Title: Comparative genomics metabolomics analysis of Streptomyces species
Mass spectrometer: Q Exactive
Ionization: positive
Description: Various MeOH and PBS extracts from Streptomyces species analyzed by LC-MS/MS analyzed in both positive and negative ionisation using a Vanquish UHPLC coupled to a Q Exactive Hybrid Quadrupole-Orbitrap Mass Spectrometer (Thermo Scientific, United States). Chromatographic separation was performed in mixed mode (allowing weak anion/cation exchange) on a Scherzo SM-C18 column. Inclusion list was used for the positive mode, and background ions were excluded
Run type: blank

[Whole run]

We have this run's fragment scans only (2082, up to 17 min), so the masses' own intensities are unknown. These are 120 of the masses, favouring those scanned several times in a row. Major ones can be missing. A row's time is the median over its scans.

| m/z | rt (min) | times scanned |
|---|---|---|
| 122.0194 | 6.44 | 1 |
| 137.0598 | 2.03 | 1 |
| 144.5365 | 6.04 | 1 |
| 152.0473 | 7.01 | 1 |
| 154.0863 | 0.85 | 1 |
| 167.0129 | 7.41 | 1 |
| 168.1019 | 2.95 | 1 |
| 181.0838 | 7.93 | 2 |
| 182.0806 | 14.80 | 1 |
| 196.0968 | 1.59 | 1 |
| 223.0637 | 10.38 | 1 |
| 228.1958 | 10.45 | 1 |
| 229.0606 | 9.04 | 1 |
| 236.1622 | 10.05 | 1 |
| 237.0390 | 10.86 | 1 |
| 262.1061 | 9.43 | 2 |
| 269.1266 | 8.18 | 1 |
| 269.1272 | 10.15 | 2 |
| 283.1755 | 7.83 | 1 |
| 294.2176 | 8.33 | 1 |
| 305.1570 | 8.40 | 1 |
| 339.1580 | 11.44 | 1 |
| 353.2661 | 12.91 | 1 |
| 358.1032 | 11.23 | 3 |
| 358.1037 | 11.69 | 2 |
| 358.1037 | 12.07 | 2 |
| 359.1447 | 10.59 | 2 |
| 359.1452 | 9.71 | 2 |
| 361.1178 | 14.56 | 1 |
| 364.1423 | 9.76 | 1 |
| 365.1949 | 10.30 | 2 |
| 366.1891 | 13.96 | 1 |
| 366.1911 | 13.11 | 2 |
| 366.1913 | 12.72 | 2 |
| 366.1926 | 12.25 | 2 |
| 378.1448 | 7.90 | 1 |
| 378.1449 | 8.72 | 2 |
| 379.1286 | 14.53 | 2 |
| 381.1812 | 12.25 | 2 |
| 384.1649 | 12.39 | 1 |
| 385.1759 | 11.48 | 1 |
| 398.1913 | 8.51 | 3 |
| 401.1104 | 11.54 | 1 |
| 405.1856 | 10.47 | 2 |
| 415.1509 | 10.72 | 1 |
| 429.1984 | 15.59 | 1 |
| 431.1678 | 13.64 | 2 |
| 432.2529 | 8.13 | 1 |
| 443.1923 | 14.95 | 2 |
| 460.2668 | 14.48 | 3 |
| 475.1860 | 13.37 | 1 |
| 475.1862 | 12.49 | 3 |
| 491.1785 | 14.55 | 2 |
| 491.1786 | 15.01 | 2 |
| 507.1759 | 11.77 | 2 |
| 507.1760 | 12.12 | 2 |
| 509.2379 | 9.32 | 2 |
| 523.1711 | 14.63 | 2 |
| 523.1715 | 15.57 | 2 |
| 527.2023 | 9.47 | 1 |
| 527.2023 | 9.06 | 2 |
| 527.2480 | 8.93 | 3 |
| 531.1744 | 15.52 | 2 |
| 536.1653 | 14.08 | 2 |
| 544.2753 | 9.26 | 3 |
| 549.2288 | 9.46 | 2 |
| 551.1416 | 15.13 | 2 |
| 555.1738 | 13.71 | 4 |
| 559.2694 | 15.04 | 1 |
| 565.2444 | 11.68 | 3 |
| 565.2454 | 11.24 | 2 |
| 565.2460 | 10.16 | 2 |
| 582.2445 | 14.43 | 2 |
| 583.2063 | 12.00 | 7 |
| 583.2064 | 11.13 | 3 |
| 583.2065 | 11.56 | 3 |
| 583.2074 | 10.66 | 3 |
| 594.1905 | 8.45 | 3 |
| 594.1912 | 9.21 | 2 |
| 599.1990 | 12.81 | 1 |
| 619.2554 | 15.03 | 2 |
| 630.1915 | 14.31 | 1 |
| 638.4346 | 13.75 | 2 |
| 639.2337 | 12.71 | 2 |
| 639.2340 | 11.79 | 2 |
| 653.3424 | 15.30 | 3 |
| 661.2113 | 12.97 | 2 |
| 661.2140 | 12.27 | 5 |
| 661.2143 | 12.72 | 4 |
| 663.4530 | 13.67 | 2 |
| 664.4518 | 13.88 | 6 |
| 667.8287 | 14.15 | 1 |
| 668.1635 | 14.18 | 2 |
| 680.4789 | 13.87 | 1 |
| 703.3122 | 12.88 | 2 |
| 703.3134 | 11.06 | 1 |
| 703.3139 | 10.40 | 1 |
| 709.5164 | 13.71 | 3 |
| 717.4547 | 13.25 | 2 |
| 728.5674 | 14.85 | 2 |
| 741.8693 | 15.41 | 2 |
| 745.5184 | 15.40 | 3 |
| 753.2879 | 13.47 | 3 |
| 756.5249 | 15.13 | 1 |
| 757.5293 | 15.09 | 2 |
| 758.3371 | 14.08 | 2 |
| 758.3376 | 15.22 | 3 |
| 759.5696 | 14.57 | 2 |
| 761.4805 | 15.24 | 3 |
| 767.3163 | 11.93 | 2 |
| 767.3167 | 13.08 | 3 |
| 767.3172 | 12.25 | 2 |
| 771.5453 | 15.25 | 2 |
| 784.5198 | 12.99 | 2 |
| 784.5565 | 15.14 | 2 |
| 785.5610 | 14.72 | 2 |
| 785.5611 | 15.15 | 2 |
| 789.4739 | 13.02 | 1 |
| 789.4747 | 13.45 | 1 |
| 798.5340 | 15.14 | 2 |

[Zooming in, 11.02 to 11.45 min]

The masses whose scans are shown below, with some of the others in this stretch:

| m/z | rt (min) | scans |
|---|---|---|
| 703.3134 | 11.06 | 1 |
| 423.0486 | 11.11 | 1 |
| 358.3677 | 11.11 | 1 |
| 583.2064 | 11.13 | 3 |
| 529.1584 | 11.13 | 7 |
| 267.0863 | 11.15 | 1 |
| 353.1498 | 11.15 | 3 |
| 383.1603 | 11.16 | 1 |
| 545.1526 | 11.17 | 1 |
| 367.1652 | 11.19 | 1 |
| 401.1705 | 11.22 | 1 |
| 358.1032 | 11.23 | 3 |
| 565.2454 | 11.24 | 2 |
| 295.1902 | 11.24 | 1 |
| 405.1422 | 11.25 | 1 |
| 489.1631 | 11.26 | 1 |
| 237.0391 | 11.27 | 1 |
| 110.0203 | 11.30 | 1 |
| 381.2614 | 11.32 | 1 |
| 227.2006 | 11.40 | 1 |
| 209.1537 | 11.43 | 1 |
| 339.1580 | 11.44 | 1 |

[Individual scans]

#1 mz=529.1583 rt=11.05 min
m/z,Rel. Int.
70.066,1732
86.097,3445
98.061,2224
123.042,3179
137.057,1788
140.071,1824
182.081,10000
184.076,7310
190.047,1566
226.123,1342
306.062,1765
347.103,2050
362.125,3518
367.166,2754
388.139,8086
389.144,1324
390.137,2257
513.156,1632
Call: By mass alone: 140.071 C7H10NO2+, 98.061 C5H8NO+, 86.097 C5H12N+, 70.066 C4H8N+. Possible markers: 70.066 (proline immonium).

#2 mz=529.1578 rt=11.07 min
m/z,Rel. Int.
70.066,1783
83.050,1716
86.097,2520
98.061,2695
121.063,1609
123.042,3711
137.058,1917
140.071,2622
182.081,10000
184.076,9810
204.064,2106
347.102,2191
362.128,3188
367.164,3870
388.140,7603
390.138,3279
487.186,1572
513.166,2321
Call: Precursor loses C2H8NO4P to 388.140. By mass alone: 140.071 C7H10NO2+, 98.061 C5H8NO+, 86.097 C5H12N+, 70.066 C4H8N+. Possible markers: 70.066 (proline immonium). Tentative formulas, best first: C27H26N2NaO8+, score 0.12.

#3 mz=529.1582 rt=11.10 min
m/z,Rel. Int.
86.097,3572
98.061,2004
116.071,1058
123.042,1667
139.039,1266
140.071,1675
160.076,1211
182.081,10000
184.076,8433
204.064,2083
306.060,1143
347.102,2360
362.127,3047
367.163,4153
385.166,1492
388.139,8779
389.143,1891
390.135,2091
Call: By mass alone: 116.071 C5H10NO2+, 98.061 C5H8NO+, 86.097 C5H12N+.

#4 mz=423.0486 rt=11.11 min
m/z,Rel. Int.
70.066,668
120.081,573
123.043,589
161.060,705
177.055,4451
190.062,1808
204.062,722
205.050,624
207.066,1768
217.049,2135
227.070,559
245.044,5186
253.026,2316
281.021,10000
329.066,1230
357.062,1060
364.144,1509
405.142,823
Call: By mass alone: 120.081 C8H10N+, 70.066 C4H8N+.

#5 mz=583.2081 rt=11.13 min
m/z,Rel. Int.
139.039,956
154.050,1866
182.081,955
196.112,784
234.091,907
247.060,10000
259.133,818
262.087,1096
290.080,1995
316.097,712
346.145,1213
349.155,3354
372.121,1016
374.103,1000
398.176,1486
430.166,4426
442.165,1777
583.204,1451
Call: By mass alone: 154.050 C7H8NO3+, 139.039 C7H7O3+. Tentative formulas, best first: C33H31N2O8+, score 0.11.

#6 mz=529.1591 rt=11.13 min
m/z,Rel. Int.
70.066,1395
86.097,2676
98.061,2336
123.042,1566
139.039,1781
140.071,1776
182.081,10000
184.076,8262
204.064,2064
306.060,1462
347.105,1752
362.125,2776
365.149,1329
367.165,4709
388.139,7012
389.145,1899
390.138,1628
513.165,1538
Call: By mass alone: 139.039 C7H7O3+, 98.061 C5H8NO+, 86.097 C5H12N+, 70.066 C4H8N+.

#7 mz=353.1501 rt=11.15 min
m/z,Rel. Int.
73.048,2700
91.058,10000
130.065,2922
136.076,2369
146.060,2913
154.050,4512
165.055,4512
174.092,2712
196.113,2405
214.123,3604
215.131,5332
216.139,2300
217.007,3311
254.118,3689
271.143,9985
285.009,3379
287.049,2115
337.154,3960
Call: By mass alone: 154.050 C7H8NO3+, 136.076 C8H10NO+, 130.065 C9H8N+. Possible markers: 136.076 (tyrosine immonium), 130.065 (indole methylene).

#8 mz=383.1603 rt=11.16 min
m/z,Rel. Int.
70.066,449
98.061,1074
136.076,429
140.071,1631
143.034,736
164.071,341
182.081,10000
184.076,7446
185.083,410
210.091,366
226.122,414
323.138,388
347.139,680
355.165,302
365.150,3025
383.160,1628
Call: Precursor ion composition C21H23N2O5+; no structure assigned.
Fragment ions:
70.066 C4H8N+
98.061 C5H8NO+
136.076 C8H10NO+
140.071 C7H10NO2+
143.034 C6H7O4+
182.081 C9H12NO3+
184.076 C12H10NO+ (C9H13NO4 lost)
347.139 C21H19N2O3+ (2 H2O lost)
365.150 C21H21N2O4+ (H2O lost)
383.160 precursor

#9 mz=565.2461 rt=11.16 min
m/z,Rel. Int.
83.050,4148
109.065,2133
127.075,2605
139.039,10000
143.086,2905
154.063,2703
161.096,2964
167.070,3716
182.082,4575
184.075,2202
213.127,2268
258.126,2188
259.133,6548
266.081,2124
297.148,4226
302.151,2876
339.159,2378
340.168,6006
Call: By mass alone: 143.086 C11H11+, 139.039 C7H7O3+, 109.065 C7H9O+, 83.050 C5H7O+.

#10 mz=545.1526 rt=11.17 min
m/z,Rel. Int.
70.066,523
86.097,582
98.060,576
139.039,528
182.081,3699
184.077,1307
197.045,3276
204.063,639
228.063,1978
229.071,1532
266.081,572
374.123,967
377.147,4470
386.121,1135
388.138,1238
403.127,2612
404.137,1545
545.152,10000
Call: By mass alone: 98.060 C5H8NO+, 86.097 C5H12N+, 70.066 C4H8N+.

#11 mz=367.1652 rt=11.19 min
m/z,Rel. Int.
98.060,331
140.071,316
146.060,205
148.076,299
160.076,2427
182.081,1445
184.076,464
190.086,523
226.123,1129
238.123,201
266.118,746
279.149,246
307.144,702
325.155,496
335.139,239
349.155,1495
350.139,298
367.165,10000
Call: Composition C21H23N2O4+; not identified further. (p = 1.00).
Fragment ions:
98.060 C5H8NO+
140.071 C7H10NO2+
146.060 C9H8NO+
148.076 C9H10NO+
160.076 C10H10NO+
182.081 C9H12NO3+ (C12H11NO lost)
184.076 C12H10NO+ (C9H13NO3 lost)
190.086 C11H12NO2+ (C10H11NO2 lost)
226.123 C15H16NO+ (C6H7NO3 lost)
238.123 C16H16NO+ (C5H7NO3 lost)
266.118 C17H16NO2+ (C4H7NO2 lost)
279.149 C18H19N2O+ (C3H4O3 lost)
307.144 C19H19N2O2+ (C2H4O2 lost)
325.155 C19H21N2O3+ (C2H2O lost)
335.139 C20H19N2O3+ (CH4O lost)
349.155 C21H21N2O3+ (H2O lost)
350.139 C21H20NO4+ (NH3 lost)
367.165 precursor

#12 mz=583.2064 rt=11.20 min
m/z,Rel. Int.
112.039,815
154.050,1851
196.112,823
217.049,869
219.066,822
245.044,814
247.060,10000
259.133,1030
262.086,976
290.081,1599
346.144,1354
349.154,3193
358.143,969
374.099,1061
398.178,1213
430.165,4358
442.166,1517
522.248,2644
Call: By mass alone: 112.039 C5H6NO2+.

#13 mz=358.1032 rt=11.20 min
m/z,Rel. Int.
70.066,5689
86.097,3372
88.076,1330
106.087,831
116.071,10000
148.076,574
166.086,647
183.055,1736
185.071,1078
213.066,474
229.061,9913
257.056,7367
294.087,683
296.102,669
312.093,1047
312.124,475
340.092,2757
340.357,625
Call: Likely formula C17H15N3O6 ([M+H]+, ion C17H16N3O6+). (p = 0.99). Class: Harmala alkaloids.
Fragment ions:
70.066 C4H8N+
116.071 C5H10NO2+
148.076 C9H10NO+
166.086 C9H12NO2+ (C8H4N2O4 lost)
183.055 C11H7N2O+ (C6H9NO5 lost)
185.071 C11H9N2O+ (C6H7NO5 lost)
213.066 C12H9N2O2+ (C5H7NO4 lost)
229.061 C12H9N2O3+ (C5H7NO3 lost)
257.056 C13H9N2O4+ (C4H7NO2 lost)
294.087 C16H12N3O3+ (CH2O2 + H2O lost)

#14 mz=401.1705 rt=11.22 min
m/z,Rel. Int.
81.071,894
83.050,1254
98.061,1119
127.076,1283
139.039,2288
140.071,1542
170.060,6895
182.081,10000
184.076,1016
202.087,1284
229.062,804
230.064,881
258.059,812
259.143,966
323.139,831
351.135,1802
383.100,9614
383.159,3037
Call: Best ion formula, uncertain: C21H25N2O6+. Another ion of the same compound would help confirm this. (p = 0.84).
Fragment ions:
81.071 C6H9+
83.050 C5H7O+
98.061 C5H8NO+
127.076 C7H11O2+
139.039 C7H7O3+
140.071 C7H10NO2+
170.060 C11H8NO+
182.081 C9H12NO3+
184.076 C12H10NO+
202.087 C12H12NO2+ (C9H13NO4 lost)
229.062 C12H9N2O3+ (C9H16O3 lost)
351.135 C20H19N2O4+

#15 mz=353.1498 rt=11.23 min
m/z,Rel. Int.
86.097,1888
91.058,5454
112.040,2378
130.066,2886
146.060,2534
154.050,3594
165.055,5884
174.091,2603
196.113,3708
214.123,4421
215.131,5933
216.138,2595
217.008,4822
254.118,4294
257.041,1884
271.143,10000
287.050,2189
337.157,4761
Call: Likely formula C20H20N2O4 ([M+H]+, ion C20H21N2O4+). This scan alone may not settle the call. (p = 0.71).
Fragment ions:
86.097 C5H12N+
112.040 C5H6NO2+
130.066 C9H8N+
146.060 C9H8NO+
154.050 C7H8NO3+ (C13H13NO lost)
165.055 C9H9O3+ (C11H12N2O lost)
174.091 C11H12NO+ (C9H9NO3 lost)
196.113 C14H14N+ (C6H7NO4 lost)
214.123 C14H16NO+ (C6H5NO3 lost)
215.131 C14H17NO+•
216.138 C14H18NO+ (C6H3NO3 lost)
254.118 C16H16NO2+ (C4H5NO2 lost)

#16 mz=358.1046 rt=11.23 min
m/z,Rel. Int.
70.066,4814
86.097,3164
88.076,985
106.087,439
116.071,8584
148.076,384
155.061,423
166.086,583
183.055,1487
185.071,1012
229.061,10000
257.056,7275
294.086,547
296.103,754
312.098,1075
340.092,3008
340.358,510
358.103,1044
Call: Likely formula C17H15N3O6 ([M+H]+, ion C17H16N3O6+). (p = 0.99). Class: Harmala alkaloids.
Fragment ions:
70.066 C4H8N+
116.071 C5H10NO2+
155.061 C10H7N2+
166.086 C9H12NO2+ (C8H4N2O4 lost)
183.055 C11H7N2O+ (C6H9NO5 lost)
185.071 C11H9N2O+ (C6H7NO5 lost)
229.061 C12H9N2O3+ (C5H7NO3 lost)
257.056 C13H9N2O4+ (C4H7NO2 lost)
296.103 C16H14N3O3+ (CH2O3 lost)
312.098 C16H14N3O4+ (CH2O2 lost)
358.103 precursor

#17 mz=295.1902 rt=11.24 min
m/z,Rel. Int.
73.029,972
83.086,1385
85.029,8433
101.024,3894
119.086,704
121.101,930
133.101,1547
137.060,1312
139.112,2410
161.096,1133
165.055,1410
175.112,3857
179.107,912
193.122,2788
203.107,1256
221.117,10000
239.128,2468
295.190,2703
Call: Likely formula C17H26O4 ([M+H]+, ion C17H27O4+). (p = 0.87).
Fragment ions:
73.029 C3H5O2+
83.086 C6H11+
85.029 C4H5O2+
101.024 C4H5O3+ (C13H22O lost)
119.086 C9H11+ (C8H16O4 lost)
121.101 C9H13+ (C8H14O4 lost)
133.101 C10H13+ (C7H14O4 lost)
137.060 C8H9O2+ (C9H18O2 lost)
139.112 C9H15O+ (C8H12O3 lost)
161.096 C11H13O+ (C6H14O3 lost)
165.055 C9H9O3+ (C8H18O lost)
175.112 C12H15O+ (C5H12O3 lost)
179.107 C11H15O2+ (C6H12O2 lost)
193.122 C12H17O2+ (C5H10O2 lost)
221.117 C13H17O3+ (C4H10O lost)
239.128 C13H19O4+ (C4H8 lost)
295.190 precursor

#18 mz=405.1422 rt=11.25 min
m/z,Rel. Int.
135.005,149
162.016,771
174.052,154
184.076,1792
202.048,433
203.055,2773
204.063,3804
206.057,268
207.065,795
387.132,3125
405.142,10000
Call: Tentative formulas, best first: C21H22N2NaO5+, score 0.75. If right, neutral C21H22N2O5, [M+Na]+. If C21H22N2NaO5+: assigned product ions: 387.132 C21H20N2NaO4+, 207.065 C11H11O4+, 206.057 C12H9NNaO+, 204.063 C9H11NNaO3+, 202.048 C9H9NNaO3+, 184.076 C12H10NO+, 174.052 C8H9NNaO2+, 162.016 C6H5NNaO3+.

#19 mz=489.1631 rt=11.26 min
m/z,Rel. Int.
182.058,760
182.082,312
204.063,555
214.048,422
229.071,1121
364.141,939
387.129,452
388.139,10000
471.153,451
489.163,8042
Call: Likely formula C25H26N2O7 ([M+Na]+, ion C25H26N2NaO7+). (p = 0.78).
Fragment ions:
182.058 C10H9NNaO+
204.063 C9H11NNaO3+
214.048 C10H9NNaO3+
229.071 C10H13O6+
364.141 C18H22NO7+ (C7H4NNa lost)
471.153 C25H24N2NaO6+ (H2O lost)
489.163 precursor

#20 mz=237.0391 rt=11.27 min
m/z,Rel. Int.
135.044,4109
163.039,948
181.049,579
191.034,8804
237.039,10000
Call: Likely formula C11H8O6 ([M+H]+, ion C11H9O6+). (p = 0.96).
Candidates for C11H8O6 [M+H]+, with the chance of each:
6-Methoxy-8-hydroxyisocoumarin-3-carboxylic acid, COc1cc(O)c2c(=O)oc(C(=O)O)cc2c1, p=16%
other, p=84%
Fragment ions:
135.044 C8H7O2+ (C3H2O4 lost)
163.039 C9H7O3+ (C2H2O3 lost)
181.049 C9H9O4+ (C2O2 lost)
191.034 C10H7O4+ (CH2O2 lost)
237.039 precursor

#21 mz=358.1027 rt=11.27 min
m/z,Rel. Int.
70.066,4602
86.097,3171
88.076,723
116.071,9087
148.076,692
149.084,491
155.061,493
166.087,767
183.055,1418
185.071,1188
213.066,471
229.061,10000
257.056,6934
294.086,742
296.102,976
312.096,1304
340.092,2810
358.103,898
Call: Likely formula C17H15N3O6 ([M+H]+, ion C17H16N3O6+). (p = 0.99). Class: Harmala alkaloids.
Fragment ions:
70.066 C4H8N+
116.071 C5H10NO2+
148.076 C9H10NO+
155.061 C10H7N2+
166.087 C9H12NO2+ (C8H4N2O4 lost)
183.055 C11H7N2O+ (C6H9NO5 lost)
185.071 C11H9N2O+ (C6H7NO5 lost)
213.066 C12H9N2O2+ (C5H7NO4 lost)
229.061 C12H9N2O3+ (C5H7NO3 lost)
257.056 C13H9N2O4+ (C4H7NO2 lost)
358.103 precursor

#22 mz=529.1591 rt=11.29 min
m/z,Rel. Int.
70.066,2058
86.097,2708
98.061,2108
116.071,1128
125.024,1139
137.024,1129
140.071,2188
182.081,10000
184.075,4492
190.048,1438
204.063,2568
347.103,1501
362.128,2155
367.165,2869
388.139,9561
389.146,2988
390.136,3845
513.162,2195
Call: By mass alone: 140.071 C7H10NO2+, 125.024 C6H5O3+, 116.071 C5H10NO2+, 98.061 C5H8NO+, 86.097 C5H12N+, 70.066 C4H8N+. Possible markers: 70.066 (proline immonium).

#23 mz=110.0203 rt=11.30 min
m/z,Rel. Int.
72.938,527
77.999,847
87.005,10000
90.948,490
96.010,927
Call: Reads as inorganic or metal-containing ion. This scan alone may not settle the call. (p = 0.90)

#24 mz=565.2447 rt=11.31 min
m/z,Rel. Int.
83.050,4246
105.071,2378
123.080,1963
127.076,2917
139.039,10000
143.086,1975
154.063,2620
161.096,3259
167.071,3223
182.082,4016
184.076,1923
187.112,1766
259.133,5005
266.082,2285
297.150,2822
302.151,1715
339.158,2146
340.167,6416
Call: By mass alone: 143.086 C11H11+, 127.076 C7H11O2+, 123.080 C8H11O+, 105.071 C8H9+, 83.050 C5H7O+. Tentative formulas, best first: C33H33N4O5+, score 0.09.

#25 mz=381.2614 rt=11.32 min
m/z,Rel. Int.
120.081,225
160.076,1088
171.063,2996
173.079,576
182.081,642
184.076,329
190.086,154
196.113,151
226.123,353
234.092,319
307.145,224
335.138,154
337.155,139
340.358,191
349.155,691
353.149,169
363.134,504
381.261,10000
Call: Best ion formula, uncertain: C20H38NaO5+. Another ion of the same compound would help confirm this.

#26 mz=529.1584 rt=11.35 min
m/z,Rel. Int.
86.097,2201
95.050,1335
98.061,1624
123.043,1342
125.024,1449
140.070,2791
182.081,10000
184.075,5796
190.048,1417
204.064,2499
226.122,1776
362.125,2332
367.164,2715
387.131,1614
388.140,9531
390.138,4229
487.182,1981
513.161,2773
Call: Precursor loses C2H8NO4P to 388.140. By mass alone: 125.024 C6H5O3+, 98.061 C5H8NO+, 95.050 C6H7O+, 86.097 C5H12N+.

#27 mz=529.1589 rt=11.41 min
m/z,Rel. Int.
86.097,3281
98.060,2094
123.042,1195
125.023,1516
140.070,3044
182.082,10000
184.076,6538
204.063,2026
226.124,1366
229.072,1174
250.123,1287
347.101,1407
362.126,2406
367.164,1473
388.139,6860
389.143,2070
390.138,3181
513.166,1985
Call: By mass alone: 125.023 C6H5O3+, 98.060 C5H8NO+, 86.097 C5H12N+.

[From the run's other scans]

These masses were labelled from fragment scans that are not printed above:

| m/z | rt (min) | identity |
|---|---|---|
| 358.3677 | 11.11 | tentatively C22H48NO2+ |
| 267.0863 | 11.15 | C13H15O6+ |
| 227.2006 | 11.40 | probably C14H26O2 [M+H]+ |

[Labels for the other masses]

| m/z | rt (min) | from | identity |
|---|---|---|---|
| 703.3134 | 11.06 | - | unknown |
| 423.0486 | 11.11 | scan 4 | unknown |
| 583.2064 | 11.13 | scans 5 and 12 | unknown |
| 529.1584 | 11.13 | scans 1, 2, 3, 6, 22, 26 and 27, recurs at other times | unknown (perhaps background, or a peak's tail) |
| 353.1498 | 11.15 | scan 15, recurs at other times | probably C20H20N2O4 [M+H]+ (perhaps background, or a peak's tail) |
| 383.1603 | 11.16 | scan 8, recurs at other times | C21H23N2O5+ (perhaps background, or a peak's tail) |
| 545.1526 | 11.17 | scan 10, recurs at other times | unknown (perhaps background, or a peak's tail) |
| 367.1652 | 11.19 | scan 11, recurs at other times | C21H23N2O4+ (perhaps background, or a peak's tail) |
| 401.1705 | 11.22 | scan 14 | tentatively C21H25N2O6+ |
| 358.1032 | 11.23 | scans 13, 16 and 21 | probably C17H15N3O6 [M+H]+ |
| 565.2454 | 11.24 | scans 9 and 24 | unknown |
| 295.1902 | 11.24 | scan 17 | probably C17H26O4 [M+H]+ |
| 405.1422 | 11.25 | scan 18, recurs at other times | unknown (perhaps background, or a peak's tail) |
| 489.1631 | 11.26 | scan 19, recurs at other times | probably C25H26N2O7 [M+Na]+ (perhaps background, or a peak's tail) |
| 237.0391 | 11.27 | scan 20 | probably C11H8O6 [M+H]+ |
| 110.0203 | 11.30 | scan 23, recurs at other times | probably an inorganic or metal-containing ion (perhaps background, or a peak's tail) |
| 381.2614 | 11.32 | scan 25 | tentatively C20H38NaO5+ |
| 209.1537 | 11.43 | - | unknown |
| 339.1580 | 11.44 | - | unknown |